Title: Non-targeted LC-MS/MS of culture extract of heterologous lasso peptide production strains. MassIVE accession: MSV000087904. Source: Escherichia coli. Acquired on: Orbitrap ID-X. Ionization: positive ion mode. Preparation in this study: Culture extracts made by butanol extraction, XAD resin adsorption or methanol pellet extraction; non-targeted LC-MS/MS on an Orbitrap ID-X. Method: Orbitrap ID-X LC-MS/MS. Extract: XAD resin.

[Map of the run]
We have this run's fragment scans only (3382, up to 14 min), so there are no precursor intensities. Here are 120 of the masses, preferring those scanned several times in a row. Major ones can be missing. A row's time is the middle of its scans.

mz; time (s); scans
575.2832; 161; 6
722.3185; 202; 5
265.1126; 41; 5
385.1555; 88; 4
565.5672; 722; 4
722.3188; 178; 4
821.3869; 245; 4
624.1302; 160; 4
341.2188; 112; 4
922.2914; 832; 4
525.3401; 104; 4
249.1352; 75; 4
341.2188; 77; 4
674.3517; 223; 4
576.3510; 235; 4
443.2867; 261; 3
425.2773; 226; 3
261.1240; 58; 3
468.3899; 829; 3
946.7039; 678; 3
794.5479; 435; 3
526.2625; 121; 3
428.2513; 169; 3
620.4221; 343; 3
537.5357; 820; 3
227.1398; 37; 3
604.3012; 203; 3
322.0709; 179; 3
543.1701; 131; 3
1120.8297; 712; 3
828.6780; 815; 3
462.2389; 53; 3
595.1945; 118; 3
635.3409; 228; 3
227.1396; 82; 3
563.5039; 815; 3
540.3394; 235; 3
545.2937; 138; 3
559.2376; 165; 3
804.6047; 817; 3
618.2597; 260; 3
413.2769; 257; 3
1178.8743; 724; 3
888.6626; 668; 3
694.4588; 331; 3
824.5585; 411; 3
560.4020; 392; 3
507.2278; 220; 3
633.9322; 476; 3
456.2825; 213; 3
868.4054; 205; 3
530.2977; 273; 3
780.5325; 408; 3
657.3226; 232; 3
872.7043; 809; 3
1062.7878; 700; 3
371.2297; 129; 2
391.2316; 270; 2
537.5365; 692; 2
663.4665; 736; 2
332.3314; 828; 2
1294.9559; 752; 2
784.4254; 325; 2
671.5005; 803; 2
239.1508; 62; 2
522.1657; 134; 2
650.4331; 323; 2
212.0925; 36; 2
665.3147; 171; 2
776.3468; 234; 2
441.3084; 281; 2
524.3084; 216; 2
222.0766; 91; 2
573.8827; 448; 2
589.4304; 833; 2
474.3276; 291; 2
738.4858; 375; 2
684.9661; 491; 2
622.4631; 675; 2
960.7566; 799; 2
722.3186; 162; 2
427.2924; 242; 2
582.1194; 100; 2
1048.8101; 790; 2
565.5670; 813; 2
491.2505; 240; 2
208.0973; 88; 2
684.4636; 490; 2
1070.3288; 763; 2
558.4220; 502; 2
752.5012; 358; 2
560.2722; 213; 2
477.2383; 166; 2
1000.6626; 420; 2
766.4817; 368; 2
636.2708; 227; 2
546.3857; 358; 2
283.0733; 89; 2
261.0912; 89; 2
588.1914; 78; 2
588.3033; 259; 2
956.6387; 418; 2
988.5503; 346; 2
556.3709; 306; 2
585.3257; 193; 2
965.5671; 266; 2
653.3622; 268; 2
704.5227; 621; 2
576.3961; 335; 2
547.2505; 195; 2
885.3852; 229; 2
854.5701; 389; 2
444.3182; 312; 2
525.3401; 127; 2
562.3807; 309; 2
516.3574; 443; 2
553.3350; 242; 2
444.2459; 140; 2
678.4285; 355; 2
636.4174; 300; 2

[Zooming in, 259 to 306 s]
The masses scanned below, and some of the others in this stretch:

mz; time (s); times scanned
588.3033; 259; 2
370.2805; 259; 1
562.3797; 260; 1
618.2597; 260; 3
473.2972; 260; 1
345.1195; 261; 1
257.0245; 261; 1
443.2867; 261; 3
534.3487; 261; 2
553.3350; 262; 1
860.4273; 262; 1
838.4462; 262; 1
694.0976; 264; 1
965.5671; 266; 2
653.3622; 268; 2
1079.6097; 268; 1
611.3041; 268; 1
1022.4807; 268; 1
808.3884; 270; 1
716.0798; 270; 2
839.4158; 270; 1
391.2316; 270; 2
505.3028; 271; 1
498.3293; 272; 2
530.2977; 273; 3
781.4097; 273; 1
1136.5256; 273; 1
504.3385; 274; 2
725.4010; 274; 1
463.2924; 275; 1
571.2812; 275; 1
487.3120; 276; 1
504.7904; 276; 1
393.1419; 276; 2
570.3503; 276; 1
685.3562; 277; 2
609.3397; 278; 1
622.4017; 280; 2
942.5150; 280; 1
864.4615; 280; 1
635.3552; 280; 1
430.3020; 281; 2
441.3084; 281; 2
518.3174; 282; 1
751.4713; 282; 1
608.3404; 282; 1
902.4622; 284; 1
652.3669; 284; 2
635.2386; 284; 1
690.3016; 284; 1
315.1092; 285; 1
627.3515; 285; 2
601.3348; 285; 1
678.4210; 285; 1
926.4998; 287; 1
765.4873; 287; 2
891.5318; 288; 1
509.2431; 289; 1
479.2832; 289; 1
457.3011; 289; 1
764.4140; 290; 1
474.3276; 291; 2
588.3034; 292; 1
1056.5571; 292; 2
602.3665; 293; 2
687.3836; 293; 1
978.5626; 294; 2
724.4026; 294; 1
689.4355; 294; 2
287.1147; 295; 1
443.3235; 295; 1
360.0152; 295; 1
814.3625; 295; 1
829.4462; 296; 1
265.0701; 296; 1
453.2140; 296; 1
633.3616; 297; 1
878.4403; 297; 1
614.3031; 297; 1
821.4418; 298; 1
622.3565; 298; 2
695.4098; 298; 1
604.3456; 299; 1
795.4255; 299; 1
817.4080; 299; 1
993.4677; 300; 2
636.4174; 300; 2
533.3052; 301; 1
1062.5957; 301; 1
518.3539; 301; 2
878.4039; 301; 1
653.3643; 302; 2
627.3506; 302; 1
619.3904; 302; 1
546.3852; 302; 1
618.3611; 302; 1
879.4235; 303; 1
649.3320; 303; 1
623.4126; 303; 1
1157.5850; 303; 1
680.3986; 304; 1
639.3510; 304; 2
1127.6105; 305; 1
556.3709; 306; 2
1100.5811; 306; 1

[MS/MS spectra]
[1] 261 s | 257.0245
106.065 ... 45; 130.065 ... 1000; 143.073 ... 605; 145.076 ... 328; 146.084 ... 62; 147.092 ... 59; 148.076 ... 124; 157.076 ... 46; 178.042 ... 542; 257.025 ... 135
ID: Ion formula probably C11H11Cl2N2O+. (p = 0.84).
Annotated peaks: 257.025 precursor; 178.042 C10H9ClN+ (CH2ClNO lost); 157.076 C10H9N2+ (CH2Cl2O lost); 148.076 C9H10NO+ (C2HCl2N lost); 147.092 C9H11N2+ (C2Cl2O lost); 145.076 C9H9N2+ (C2H2Cl2O lost); 143.073 C10H9N+•; 130.065 C9H8N+ (C2H3Cl2NO lost); 106.065 C7H8N+ (C4H3Cl2NO lost)

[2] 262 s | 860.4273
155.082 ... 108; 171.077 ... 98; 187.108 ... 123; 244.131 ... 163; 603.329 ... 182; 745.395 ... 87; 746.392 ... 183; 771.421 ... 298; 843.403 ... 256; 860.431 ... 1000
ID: C41H59N9NaO10+; most likely C41H59N9O10 as [M+Na]+. No structure assigned. This scan alone may not settle the call. (p = 0.86).
Annotated peaks: 860.431 precursor; 843.403 C41H56N8NaO10+ (NH3 lost); 771.421 C41H55N8O7+; 746.392 C33H55N8NaO10+•; 745.395 C40H53N6O8+ (CH6N3NaO2 lost); 187.108 C8H15N2O3+; 171.077 C7H11N2O3+; 155.082 C7H11N2O2+
Chance of each structure for C41H59N9O10 [M+Na]+: 0.18 CCC(C)C(NC(=O)C1CCCN1C(=O)CNC(=O)C1CCCN1C(=O)C(Cc1ccccc1)NC(=O)C1CCCN1)C(=O)N1CCCC1C(=O)NC(CC(N)=O)C(=O)O; 0.07 CC(C)CC(NC(=O)C1CCCN1C(=O)CNC(=O)C1CCCN1C(=O)C(Cc1ccccc1)NC(=O)C1CCCN1)C(=O)N1CCCC1C(=O)NC(CC(N)=O)C(=O)O (in silico); 0.75 other

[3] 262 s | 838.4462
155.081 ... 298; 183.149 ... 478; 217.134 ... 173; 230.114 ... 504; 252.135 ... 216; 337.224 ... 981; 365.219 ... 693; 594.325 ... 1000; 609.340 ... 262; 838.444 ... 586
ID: Elutes with scan 2, and the two masses fit one molecule, C41H59N9O10, as [M+Na]+ there and [M+H]+ here. [M+H]+ of C41H59N9O10; a weak lead is CCC(C)C(NC(=O)C1CCCN1C(=O)CNC(=O)C1CCCN1C(=O)C(Cc1ccccc1)NC(=O)C1CCCN1)C(=O)N1CCCC1C(=O)NC(CC(N)=O)C(=O)O or something close to it. (p = 0.50).
Annotated peaks: 838.444 precursor; 594.325 C27H44N7O8+; 337.224 C17H29N4O3+; 252.135 C12H18N3O3+; 217.134 C13H17N2O+; 183.149 C10H19N2O+; 155.081 C7H11N2O2+

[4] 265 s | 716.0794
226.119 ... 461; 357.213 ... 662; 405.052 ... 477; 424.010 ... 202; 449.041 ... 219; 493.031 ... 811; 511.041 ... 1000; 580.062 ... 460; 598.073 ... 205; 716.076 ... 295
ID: Unknown.

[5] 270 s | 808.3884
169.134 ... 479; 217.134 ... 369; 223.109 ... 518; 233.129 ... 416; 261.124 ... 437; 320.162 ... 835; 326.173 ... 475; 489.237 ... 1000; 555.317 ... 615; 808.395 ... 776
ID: Fragments with one fitting formula: 169.134 C9H17N2O+.

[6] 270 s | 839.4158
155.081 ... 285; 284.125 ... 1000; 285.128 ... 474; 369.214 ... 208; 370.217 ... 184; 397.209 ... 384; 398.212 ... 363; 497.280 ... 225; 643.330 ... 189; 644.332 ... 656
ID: Fragments with one fitting formula: 155.081 C7H11N2O2+.

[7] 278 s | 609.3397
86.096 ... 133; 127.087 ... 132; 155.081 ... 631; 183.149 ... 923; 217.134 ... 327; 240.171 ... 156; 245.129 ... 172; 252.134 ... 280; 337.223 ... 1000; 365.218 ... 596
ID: Ion formula probably C32H45N6O6+. (p = 0.53).
Annotated peaks: 365.218 C18H29N4O4+; 337.223 C17H29N4O3+; 252.134 C12H18N3O3+; 245.129 C14H17N2O2+; 240.171 C12H22N3O2+; 217.134 C13H17N2O+; 183.149 C10H19N2O+; 155.081 C7H11N2O2+; 127.087 C6H11N2O+; 86.096 C5H12N+

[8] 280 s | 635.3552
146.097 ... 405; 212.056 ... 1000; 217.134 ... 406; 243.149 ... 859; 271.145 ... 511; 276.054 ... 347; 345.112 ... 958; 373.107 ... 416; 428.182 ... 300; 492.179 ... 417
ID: Fragments with one fitting formula: 146.097 C10H12N+.

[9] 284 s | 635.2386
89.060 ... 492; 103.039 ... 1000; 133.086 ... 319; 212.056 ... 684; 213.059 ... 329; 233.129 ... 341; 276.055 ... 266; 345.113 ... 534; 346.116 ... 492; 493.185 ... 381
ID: C29H39N4O10S+; most likely C29H38N4O10S as [M+H]+. No structure assigned. This scan alone may not settle the call. (p = 0.88).
Annotated peaks: 346.116 C11H24NO9S+; 233.129 C13H17N2O2+; 212.056 C9H10NO5+; 103.039 C4H7O3+; 89.060 C4H9O2+

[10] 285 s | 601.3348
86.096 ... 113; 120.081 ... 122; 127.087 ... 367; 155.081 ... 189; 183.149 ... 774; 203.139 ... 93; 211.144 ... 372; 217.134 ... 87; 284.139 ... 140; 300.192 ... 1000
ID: C30H45N6O7+; most likely C30H44N6O7 as [M+H]+. No structure assigned. (p = 0.88). Class: Polypeptides. This scan alone may not settle the call.
Annotated peaks: 300.192 C14H26N3O4+; 284.139 C16H18N3O2+; 217.134 C13H17N2O+; 211.144 C11H19N2O2+; 203.139 C9H19N2O3+; 183.149 C10H19N2O+; 155.081 C7H11N2O2+; 127.087 C6H11N2O+; 120.081 C8H10N+; 86.096 C5H12N+

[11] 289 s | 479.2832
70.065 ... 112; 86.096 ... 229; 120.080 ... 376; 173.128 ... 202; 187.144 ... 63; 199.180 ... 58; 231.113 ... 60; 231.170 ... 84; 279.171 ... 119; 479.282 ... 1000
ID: Fragments with one fitting formula: 120.080 C8H10N+, 86.096 C5H12N+, 70.065 C4H8N+.

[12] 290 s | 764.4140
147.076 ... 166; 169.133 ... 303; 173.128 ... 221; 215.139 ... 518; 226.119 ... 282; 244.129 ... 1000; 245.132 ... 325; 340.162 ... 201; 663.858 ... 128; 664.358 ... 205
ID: Fragments with one fitting formula: 173.128 C8H17N2O2+, 147.076 C5H11N2O3+.

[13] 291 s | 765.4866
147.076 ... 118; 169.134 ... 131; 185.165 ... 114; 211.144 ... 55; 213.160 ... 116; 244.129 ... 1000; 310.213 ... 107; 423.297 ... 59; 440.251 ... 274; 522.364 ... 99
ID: C37H65N8O9+; most likely C37H64N8O9 as [M+H]+. No structure assigned. (p = 0.76).
Annotated peaks: 440.251 C20H34N5O6+; 310.213 C16H28N3O3+; 244.129 C10H18N3O4+; 213.160 C11H21N2O2+; 211.144 C11H19N2O2+; 185.165 C10H21N2O+; 169.134 C9H17N2O+; 147.076 C5H11N2O3+

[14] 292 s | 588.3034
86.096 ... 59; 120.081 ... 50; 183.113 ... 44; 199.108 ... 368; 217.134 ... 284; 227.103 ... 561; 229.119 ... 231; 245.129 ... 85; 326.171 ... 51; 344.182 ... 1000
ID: C29H42N5O8+; most likely C29H41N5O8 as [M+H]+. No structure assigned. (p = 0.97).
Annotated peaks: 344.182 C15H26N3O6+; 326.171 C15H24N3O5+; 245.129 C14H17N2O2+; 229.119 C10H17N2O4+; 227.103 C10H15N2O4+; 217.134 C13H17N2O+; 199.108 C9H15N2O3+; 183.113 C9H15N2O2+; 120.081 C8H10N+; 86.096 C5H12N+
Chance of each structure for C29H41N5O8 [M+H]+: 0.18 CC(C)C(NC(=O)C(CCC(=O)O)NC(=O)C1CCCN1C(=O)C(Cc1ccccc1)NC(=O)C1CCCN1)C(=O)O (in silico); 0.03 CC(C)C(NC(=O)C(CCC(=O)O)NC(=O)C1CCCN1C(=O)C1CCCN1C(=O)C(N)Cc1ccccc1)C(=O)O (in silico); 0.79 other

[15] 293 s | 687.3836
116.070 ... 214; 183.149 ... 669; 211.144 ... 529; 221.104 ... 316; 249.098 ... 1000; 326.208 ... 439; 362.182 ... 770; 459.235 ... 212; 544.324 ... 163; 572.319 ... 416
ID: C33H51N8O8+; most likely C33H50N8O8 as [M+H]+. No structure assigned. (p = 0.97).
Annotated peaks: 572.319 C28H42N7O6+ (C5H9NO2 lost); 544.324 C27H42N7O5+ (C6H9NO3 lost); 459.235 C22H31N6O5+; 249.098 C11H13N4O3+; 221.104 C10H13N4O2+; 211.144 C11H19N2O2+; 183.149 C10H19N2O+; 116.070 C5H10NO2+
Chance of each structure for C33H50N8O8 [M+H]+: 0.07 CC(C)CC(NC(=O)C1CCCN1C(=O)C(CC(C)C)NC(=O)C(Cc1cnc[nH]1)NC(=O)C1CCC(=O)N1)C(=O)N1CCCC1C(=O)O (in silico); 0.05 CCC(C)C(NC(=O)C1CCCN1C(=O)C(CC(C)C)NC(=O)C(Cc1cnc[nH]1)NC(=O)C1CCC(=O)N1)C(=O)N1CCCC1C(=O)O (in silico); 0.88 other

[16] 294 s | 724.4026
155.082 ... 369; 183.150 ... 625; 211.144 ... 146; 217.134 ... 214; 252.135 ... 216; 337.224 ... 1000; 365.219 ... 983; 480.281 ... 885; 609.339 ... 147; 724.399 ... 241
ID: C37H54N7O8+; most likely C37H53N7O8 as [M+H]+. No structure assigned. (p = 0.96).
Annotated peaks: 724.399 precursor; 609.339 C32H45N6O6+ (C5H9NO2 lost); 480.281 C23H38N5O6+; 365.219 C18H29N4O4+; 337.224 C17H29N4O3+; 252.135 C12H18N3O3+; 217.134 C13H17N2O+; 211.144 C11H19N2O2+; 183.150 C10H19N2O+; 155.082 C7H11N2O2+
Chance of each structure for C37H53N7O8 [M+H]+: 0.15 CCC(C)C(NC(=O)C1CCCN1C(=O)CNC(=O)C1CCCN1C(=O)C(Cc1ccccc1)NC(=O)C1CCCN1)C(=O)N1CCCC1C(=O)O (in silico); 0.03 CC(C)CC(NC(=O)C1CCCN1C(=O)CNC(=O)C1CCCN1C(=O)C(Cc1ccccc1)NC(=O)C1CCCN1)C(=O)N1CCCC1C(=O)O (in silico); 0.82 other

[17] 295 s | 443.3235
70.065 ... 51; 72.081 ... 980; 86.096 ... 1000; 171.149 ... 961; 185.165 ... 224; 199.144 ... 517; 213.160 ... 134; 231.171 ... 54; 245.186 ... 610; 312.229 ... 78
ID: C22H43N4O5+; most likely C22H42N4O5 as [M+H]+. No structure assigned. (p = 1.00).
Annotated peaks: 312.229 C16H30N3O3+ (C6H13NO2 lost); 245.186 C12H25N2O3+ (C10H18N2O2 lost); 231.171 C11H23N2O3+; 213.160 C11H21N2O2+; 199.144 C10H19N2O2+; 185.165 C10H21N2O+; 171.149 C9H19N2O+; 86.096 C5H12N+; 72.081 C4H10N+; 70.065 C4H8N+

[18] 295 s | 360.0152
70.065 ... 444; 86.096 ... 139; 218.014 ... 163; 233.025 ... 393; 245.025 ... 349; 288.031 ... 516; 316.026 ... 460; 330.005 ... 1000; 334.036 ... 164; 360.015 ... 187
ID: Losses from the precursor: CH2O to 330.005, CO2 to 316.026. Fragments with one fitting formula: 86.096 C5H12N+, 70.065 C4H8N+. Tentative formulas, best first: C13H12Cl2N3O5+ 0.08.

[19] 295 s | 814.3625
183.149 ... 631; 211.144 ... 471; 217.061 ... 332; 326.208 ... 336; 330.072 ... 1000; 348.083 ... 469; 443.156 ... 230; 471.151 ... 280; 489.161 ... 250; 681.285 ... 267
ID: No confident match or formula.

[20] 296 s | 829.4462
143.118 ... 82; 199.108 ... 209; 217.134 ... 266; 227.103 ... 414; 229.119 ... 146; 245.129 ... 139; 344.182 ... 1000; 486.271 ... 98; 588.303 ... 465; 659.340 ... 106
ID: C40H61N8O11+; most likely C40H60N8O11 as [M+H]+. No structure assigned. (p = 0.93). Class: Polypeptides.
Annotated peaks: 588.303 C29H42N5O8+; 245.129 C14H17N2O2+; 229.119 C10H17N2O4+; 227.103 C10H15N2O4+; 217.134 C13H17N2O+; 199.108 C9H15N2O3+; 143.118 C7H15N2O+

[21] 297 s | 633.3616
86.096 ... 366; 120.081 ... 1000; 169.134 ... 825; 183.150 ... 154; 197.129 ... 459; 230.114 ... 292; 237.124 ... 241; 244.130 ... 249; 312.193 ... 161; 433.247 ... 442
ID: C31H49N6O8+; most likely C31H48N6O8 as [M+H]+. No structure assigned. (p = 0.96).
Annotated peaks: 433.247 C24H35NO6+•; 244.130 C10H18N3O4+; 237.124 C12H17N2O3+; 230.114 C9H16N3O4+; 197.129 C10H17N2O2+; 183.150 C10H19N2O+; 169.134 C9H17N2O+; 120.081 C8H10N+; 86.096 C5H12N+

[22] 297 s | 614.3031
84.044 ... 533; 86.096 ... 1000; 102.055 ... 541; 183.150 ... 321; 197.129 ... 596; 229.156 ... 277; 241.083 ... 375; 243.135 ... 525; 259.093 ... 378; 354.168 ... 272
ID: C27H44N5O11+; most likely C27H43N5O11 as [M+H]+. No structure assigned. (p = 0.87).
Annotated peaks: 354.168 C18H26O7+•; 259.093 C10H15N2O6+; 243.135 C11H19N2O4+; 229.156 C11H21N2O3+; 197.129 C10H17N2O2+; 183.150 C10H19N2O+; 102.055 C4H8NO2+; 86.096 C5H12N+; 84.044 C4H6NO+
Chance of each structure for C27H43N5O11 [M+H]+: 0.11 CC(C)CC(NC(=O)C(CCC(=O)O)NC(=O)C(CCC(=O)O)NC(=O)C(CC(C)C)NC(=O)C1CCC(=O)N1)C(=O)O (in silico); 0.05 CCC(C)C(NC(=O)C(CCC(=O)O)NC(=O)C(CCC(=O)O)NC(=O)C(NC(=O)C1CCC(=O)N1)C(C)CC)C(=O)O (in silico); 0.84 other

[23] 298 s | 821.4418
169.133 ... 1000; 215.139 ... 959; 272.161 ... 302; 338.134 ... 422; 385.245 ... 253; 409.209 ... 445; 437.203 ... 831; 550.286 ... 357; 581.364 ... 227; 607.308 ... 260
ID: C38H61N8O12+; most likely C38H60N8O12 as [M+H]+. No structure assigned. (p = 0.92).
Annotated peaks: 607.308 C28H43N6O9+; 338.134 C15H20N3O6+; 215.139 C10H19N2O3+; 169.133 C9H17N2O+
Chance of each structure for C38H60N8O12 [M+H]+: 0.20 CC(C)CC(NC(=O)C(NC(=O)C1CCCN1C(=O)C(CCC(=O)O)NC(=O)C1CCC(=O)N1)C(C)C)C(=O)NCC(=O)N1CCCC1C(=O)NC(C(=O)O)C(C)C (in silico); 0.80 other

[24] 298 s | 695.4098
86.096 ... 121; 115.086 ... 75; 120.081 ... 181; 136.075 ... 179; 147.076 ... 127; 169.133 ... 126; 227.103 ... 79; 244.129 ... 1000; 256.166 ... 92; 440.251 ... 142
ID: C32H55N8O9+; most likely C32H54N8O9 as [M+H]+. No structure assigned. (p = 0.96). Class: Polypeptides.
Annotated peaks: 440.251 C20H34N5O6+; 256.166 C12H22N3O3+; 244.129 C10H18N3O4+; 227.103 C10H15N2O4+; 169.133 C9H17N2O+; 147.076 C5H11N2O3+; 136.075 C8H10NO+; 120.081 C8H10N+; 115.086 C5H11N2O+; 86.096 C5H12N+

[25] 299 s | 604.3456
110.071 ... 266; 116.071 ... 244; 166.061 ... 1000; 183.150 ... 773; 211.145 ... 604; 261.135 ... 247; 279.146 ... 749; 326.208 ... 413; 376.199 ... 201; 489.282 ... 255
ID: C29H46N7O7+; most likely C29H45N7O7 as [M+H]+. No structure assigned. (p = 0.96). Class: Polypeptides.
Annotated peaks: 489.282 C24H37N6O5+ (C5H9NO2 lost); 376.199 C18H26N5O4+; 279.146 C13H19N4O3+; 261.135 C13H17N4O2+; 211.145 C11H19N2O2+; 183.150 C10H19N2O+; 166.061 C7H8N3O2+; 116.071 C5H10NO2+; 110.071 C5H8N3+

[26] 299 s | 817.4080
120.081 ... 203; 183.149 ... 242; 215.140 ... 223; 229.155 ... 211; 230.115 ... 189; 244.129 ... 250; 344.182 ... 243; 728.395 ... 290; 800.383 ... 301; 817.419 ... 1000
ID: Ion formula probably C36H58N8NaO12+. Another ion of the same compound would help confirm this. (p = 0.72).
Annotated peaks: 800.383 C36H55N7NaO12+ (NH3 lost); 244.129 C10H18N3O4+; 215.140 C13H20NaO+; 183.149 C10H19N2O+; 120.081 C8H10N+

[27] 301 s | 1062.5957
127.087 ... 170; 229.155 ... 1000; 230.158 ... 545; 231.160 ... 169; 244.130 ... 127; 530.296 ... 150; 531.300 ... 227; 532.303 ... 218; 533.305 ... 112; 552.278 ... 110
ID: Fragments with one fitting formula: 127.087 C6H11N2O+.

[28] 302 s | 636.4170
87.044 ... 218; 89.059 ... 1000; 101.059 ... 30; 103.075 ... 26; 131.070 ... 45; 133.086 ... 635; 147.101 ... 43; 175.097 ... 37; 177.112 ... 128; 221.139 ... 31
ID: C28H62NO14+; most likely C28H58O14 as [M+NH4]+. No structure assigned. (p = 0.93). Class: Organooxygen compounds.
Annotated peaks: 177.112 C8H17O4+; 147.101 C7H15O3+; 131.070 C6H11O3+; 89.059 C4H9O2+; 87.044 C4H7O2+
Chance of each structure for C28H58O14 [M+NH4]+: 0.19 CCOCCOCCOCCOCCOCCOCCOCCOCCOCCOCCOCCOCCOCCO; 0.13 OCCOCCOCCOCCOCCOCCOCCCCOCCOCCOCCOCCOCCOCCO (in silico); 0.68 other

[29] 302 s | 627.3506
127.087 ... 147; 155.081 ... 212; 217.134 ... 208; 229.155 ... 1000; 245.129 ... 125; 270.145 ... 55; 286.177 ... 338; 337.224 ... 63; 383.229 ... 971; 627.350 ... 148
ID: [M+H]+ of C32H46N6O7; probably Isoleucine, L-prolyl-phenylalanyl-prolylglycyl-prolyl-, CCC(C)C(NC(=O)C1CCCN1C(=O)CNC(=O)C1CCCN1C(=O)C(Cc1ccccc1)NC(=O)C1CCCN1)C(=O)O or a near isomer. (p = 0.72).
Annotated peaks: 627.350 precursor; 383.229 C18H31N4O5+; 337.224 C17H29N4O3+; 286.177 C13H24N3O4+; 270.145 C12H20N3O4+; 245.129 C14H17N2O2+; 229.155 C11H21N2O3+; 217.134 C13H17N2O+; 155.081 C7H11N2O2+; 127.087 C6H11N2O+

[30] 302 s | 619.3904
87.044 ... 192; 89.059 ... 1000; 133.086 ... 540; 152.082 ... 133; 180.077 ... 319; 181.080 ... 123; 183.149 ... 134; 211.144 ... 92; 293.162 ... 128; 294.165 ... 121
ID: Appears at about the same time as scan 28, and the two masses fit one molecule, C28H58O14, as [M+NH4]+ there and [M+H]+ here. The ion is then C28H59O14+.
Annotated peaks: 89.059 C4H9O2+; 87.044 C4H7O2+

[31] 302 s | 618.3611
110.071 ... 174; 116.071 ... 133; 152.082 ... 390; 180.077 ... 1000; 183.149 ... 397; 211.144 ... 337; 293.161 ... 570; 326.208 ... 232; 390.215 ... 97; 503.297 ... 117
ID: C30H48N7O7+; most likely C30H47N7O7 as [M+H]+. No structure assigned. (p = 0.99).
Annotated peaks: 503.297 C25H39N6O5+ (C5H9NO2 lost); 390.215 C19H28N5O4+; 293.161 C14H21N4O3+; 211.144 C11H19N2O2+; 183.149 C10H19N2O+; 180.077 C8H10N3O2+; 152.082 C7H10N3O+; 116.071 C5H10NO2+; 110.071 C5H8N3+

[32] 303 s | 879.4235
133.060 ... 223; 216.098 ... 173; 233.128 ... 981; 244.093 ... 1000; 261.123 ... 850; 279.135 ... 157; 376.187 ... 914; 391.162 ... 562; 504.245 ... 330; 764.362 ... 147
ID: C43H59N8O12+; most likely C43H58N8O12 as [M+H]+. No structure assigned. (p = 0.94).
Annotated peaks: 261.123 C14H17N2O3+; 244.093 C9H14N3O5+; 233.128 C13H17N2O2+; 216.098 C8H14N3O4+; 133.060 C4H9N2O3+

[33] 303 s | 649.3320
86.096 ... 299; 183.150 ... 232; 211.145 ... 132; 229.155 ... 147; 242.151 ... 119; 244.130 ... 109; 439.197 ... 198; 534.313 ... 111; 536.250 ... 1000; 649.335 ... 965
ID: Elutes with scan 29, and together they fit one molecule, C32H46N6O7, as [M+H]+ there and [M+Na]+ here. [M+Na]+ of C32H46N6O7; a weak lead is Isoleucine, L-prolyl-phenylalanyl-prolylglycyl-prolyl-, CCC(C)C(NC(=O)C1CCCN1C(=O)CNC(=O)C1CCCN1C(=O)C(Cc1ccccc1)NC(=O)C1CCCN1)C(=O)O or something close to it. Another ion of the same compound would help confirm this. (p = 0.66).
Annotated peaks: 649.335 precursor; 244.130 C10H18N3O4+; 183.150 C10H19N2O+; 86.096 C5H12N+

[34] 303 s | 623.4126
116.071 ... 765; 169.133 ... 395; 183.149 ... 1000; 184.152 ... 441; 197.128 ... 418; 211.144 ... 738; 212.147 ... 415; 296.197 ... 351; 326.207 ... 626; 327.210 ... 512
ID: C31H55N6O7+; most likely C31H54N6O7 as [M+H]+. No structure assigned. This scan alone may not settle the call. (p = 0.86).
Annotated peaks: 327.210 C25H27+; 326.207 C16H28N3O4+; 296.197 C15H26N3O3+; 211.144 C11H19N2O2+; 197.128 C10H17N2O2+; 183.149 C10H19N2O+; 169.133 C9H17N2O+; 116.071 C5H10NO2+

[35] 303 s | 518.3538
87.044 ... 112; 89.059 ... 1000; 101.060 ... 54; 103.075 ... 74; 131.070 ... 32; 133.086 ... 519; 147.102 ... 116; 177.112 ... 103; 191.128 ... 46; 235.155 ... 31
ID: C23H52NO11+; most likely C23H48O11 as [M+NH4]+. No structure assigned. (p = 0.97).
Annotated peaks: 191.128 C9H19O4+; 177.112 C8H17O4+; 147.102 C7H15O3+; 103.075 C5H11O2+; 101.060 C5H9O2+; 89.059 C4H9O2+; 87.044 C4H7O2+

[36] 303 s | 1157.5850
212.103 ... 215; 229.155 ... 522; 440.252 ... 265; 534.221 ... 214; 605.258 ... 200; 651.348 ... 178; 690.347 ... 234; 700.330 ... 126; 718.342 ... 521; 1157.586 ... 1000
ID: Ion formula probably C53H81N12O17+. (p = 0.56).
Annotated peaks: 1157.586 precursor; 229.155 C11H21N2O3+; 212.103 C9H14N3O3+

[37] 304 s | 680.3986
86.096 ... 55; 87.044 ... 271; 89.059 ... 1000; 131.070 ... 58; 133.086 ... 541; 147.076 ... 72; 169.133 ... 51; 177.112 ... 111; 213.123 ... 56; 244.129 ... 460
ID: C32H54N7O9+; most likely C32H53N7O9 as [M+H]+. No structure assigned. This scan alone may not settle the call. (p = 0.77).
Annotated peaks: 244.129 C10H18N3O4+; 213.123 C10H17N2O3+; 169.133 C9H17N2O+; 147.076 C5H11N2O3+; 131.070 C6H11O3+; 87.044 C4H7O2+; 86.096 C5H12N+

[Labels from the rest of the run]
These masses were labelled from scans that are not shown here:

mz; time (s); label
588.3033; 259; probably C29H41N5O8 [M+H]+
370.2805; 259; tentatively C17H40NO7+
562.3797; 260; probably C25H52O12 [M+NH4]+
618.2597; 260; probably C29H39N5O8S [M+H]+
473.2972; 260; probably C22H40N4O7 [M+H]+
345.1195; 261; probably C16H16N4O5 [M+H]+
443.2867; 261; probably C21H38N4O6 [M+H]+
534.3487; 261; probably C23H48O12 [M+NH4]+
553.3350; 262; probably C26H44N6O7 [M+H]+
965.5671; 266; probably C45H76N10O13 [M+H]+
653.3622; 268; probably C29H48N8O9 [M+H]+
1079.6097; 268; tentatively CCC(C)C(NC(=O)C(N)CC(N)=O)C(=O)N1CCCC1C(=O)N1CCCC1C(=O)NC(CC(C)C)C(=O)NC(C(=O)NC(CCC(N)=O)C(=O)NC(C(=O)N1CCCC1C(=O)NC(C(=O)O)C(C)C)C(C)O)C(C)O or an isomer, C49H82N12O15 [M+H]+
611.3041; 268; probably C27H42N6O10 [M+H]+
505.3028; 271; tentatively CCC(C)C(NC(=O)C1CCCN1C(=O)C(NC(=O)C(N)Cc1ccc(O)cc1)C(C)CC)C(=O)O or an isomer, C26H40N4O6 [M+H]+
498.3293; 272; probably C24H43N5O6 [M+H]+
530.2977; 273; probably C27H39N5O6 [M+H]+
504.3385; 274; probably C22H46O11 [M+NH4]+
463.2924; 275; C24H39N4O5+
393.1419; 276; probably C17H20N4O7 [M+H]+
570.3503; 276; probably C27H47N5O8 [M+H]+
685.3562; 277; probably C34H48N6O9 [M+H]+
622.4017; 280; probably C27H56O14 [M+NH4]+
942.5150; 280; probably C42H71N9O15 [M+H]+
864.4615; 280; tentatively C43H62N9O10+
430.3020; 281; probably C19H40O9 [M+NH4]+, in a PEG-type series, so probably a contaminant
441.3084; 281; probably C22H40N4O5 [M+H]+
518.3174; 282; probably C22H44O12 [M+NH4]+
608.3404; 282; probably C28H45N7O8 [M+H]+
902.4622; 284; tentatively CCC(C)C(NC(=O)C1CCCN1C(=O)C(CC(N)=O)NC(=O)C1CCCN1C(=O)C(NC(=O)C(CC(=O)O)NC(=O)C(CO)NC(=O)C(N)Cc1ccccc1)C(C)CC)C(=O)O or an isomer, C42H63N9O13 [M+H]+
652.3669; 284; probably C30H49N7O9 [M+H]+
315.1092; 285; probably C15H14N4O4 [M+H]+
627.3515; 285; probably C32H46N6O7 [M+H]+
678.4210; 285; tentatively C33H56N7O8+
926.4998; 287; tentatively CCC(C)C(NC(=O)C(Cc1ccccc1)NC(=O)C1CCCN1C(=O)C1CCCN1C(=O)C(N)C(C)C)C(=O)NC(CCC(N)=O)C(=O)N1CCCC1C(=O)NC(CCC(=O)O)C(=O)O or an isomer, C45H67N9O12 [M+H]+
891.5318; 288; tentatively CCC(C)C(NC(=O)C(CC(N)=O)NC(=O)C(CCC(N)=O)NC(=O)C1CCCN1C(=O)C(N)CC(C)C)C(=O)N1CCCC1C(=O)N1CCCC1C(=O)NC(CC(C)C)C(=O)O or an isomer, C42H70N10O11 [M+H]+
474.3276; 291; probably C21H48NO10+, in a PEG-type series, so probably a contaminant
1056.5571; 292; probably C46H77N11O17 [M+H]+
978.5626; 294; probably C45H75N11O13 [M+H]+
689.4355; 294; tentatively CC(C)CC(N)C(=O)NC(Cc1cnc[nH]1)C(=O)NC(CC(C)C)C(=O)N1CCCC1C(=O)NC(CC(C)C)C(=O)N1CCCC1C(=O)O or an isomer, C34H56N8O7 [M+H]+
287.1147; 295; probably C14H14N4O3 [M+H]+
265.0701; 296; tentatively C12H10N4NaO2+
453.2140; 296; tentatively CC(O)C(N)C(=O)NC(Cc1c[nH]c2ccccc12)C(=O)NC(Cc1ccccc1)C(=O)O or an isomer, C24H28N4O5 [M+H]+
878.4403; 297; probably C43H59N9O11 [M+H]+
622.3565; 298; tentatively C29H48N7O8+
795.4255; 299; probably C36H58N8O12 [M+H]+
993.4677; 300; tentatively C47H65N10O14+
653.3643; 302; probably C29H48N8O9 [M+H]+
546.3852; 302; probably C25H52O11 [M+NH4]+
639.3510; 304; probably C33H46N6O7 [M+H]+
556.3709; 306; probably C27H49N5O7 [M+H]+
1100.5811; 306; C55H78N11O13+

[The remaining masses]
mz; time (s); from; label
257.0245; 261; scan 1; tentatively C11H11Cl2N2O+
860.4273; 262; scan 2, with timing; probably [M+Na]+ of the molecule that gives 838.4462 (C41H59N9O10)
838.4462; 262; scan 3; tentatively CCC(C)C(NC(=O)C1CCCN1C(=O)CNC(=O)C1CCCN1C(=O)C(Cc1ccccc1)NC(=O)C1CCCN1)C(=O)N1CCCC1C(=O)NC(CC(N)=O)C(=O)O or an isomer, C41H59N9O10 [M+H]+
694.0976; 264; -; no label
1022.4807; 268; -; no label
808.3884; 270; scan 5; no label
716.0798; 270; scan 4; no label
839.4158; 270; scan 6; no label
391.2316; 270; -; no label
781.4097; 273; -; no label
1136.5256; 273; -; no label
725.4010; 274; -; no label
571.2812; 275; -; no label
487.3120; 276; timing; probably [M+H]+ of the molecule that gives 504.3385 (C22H46O11)
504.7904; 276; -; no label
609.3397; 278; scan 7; tentatively C32H45N6O6+
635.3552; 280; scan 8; no label
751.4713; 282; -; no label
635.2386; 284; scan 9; probably C29H38N4O10S [M+H]+
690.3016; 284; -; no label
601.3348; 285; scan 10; probably C30H44N6O7 [M+H]+
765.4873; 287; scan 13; probably C37H64N8O9 [M+H]+
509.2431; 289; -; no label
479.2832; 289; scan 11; no label
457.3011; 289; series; probably a PEG-type polymer or detergent, in a series 44.026 Da apart in neutral mass
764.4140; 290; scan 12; no label
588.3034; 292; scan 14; probably C29H41N5O8 [M+H]+
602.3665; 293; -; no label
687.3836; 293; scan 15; probably C33H50N8O8 [M+H]+
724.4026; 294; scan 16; probably C37H53N7O8 [M+H]+
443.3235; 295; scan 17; probably C22H42N4O5 [M+H]+
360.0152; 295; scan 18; no label
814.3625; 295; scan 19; no label
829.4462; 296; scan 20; probably C40H60N8O11 [M+H]+
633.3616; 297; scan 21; probably C31H48N6O8 [M+H]+
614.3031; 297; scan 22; probably C27H43N5O11 [M+H]+
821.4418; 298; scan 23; probably C38H60N8O12 [M+H]+
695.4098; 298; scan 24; probably C32H54N8O9 [M+H]+
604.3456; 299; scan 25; probably C29H45N7O7 [M+H]+
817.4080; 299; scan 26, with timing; probably [M+Na]+ of the molecule that gives 795.4255 (C36H58N8O12)
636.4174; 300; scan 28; probably C28H58O14 [M+NH4]+, in a PEG-type series, so probably a contaminant
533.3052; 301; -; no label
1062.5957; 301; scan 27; no label
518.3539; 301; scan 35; probably C23H48O11 [M+NH4]+, in a PEG-type series, so probably a contaminant
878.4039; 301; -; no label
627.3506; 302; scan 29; likely Isoleucine, L-prolyl-phenylalanyl-prolylglycyl-prolyl- or an isomer, C32H46N6O7 [M+H]+
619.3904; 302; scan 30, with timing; probably [M+H]+ of the molecule that gives 636.4174 (C28H58O14), in a PEG-type series, so probably a contaminant
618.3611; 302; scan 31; probably C30H47N7O7 [M+H]+
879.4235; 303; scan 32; probably C43H58N8O12 [M+H]+
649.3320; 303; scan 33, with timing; probably [M+Na]+ of the molecule that gives 627.3506 (C32H46N6O7)
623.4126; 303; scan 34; probably C31H54N6O7 [M+H]+
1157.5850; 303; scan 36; tentatively C53H81N12O17+
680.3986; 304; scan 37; probably C32H53N7O9 [M+H]+
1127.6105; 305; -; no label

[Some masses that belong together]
- At 262 s, 2 masses probably come from one molecule, tentatively CCC(C)C(NC(=O)C1CCCN1C(=O)CNC(=O)C1CCCN1C(=O)C(Cc1ccccc1)NC(=O)C1CCCN1)C(=O)N1CCCC1C(=O)NC(CC(N)=O)C(=O)O or an isomer (C41H59N9O10): 838.4462 [M+H]+ and 860.4273 [M+Na]+.
- At 274 s, 2 masses probably come from one molecule, C22H46O11: 504.3385 [M+NH4]+ and 487.3120 [M+H]+.
- At 299 s, 2 masses probably come from one molecule, C36H58N8O12: 795.4255 [M+H]+ and 817.4080 [M+Na]+.
- At 300 s, 2 masses probably come from one molecule, C28H58O14, in a PEG-type series, so probably a contaminant: 636.4174 [M+NH4]+ and 619.3904 [M+H]+.
- At 302 s, 2 masses probably come from one molecule, likely Isoleucine, L-prolyl-phenylalanyl-prolylglycyl-prolyl- or an isomer (C32H46N6O7): 627.3506 [M+H]+ and 649.3320 [M+Na]+.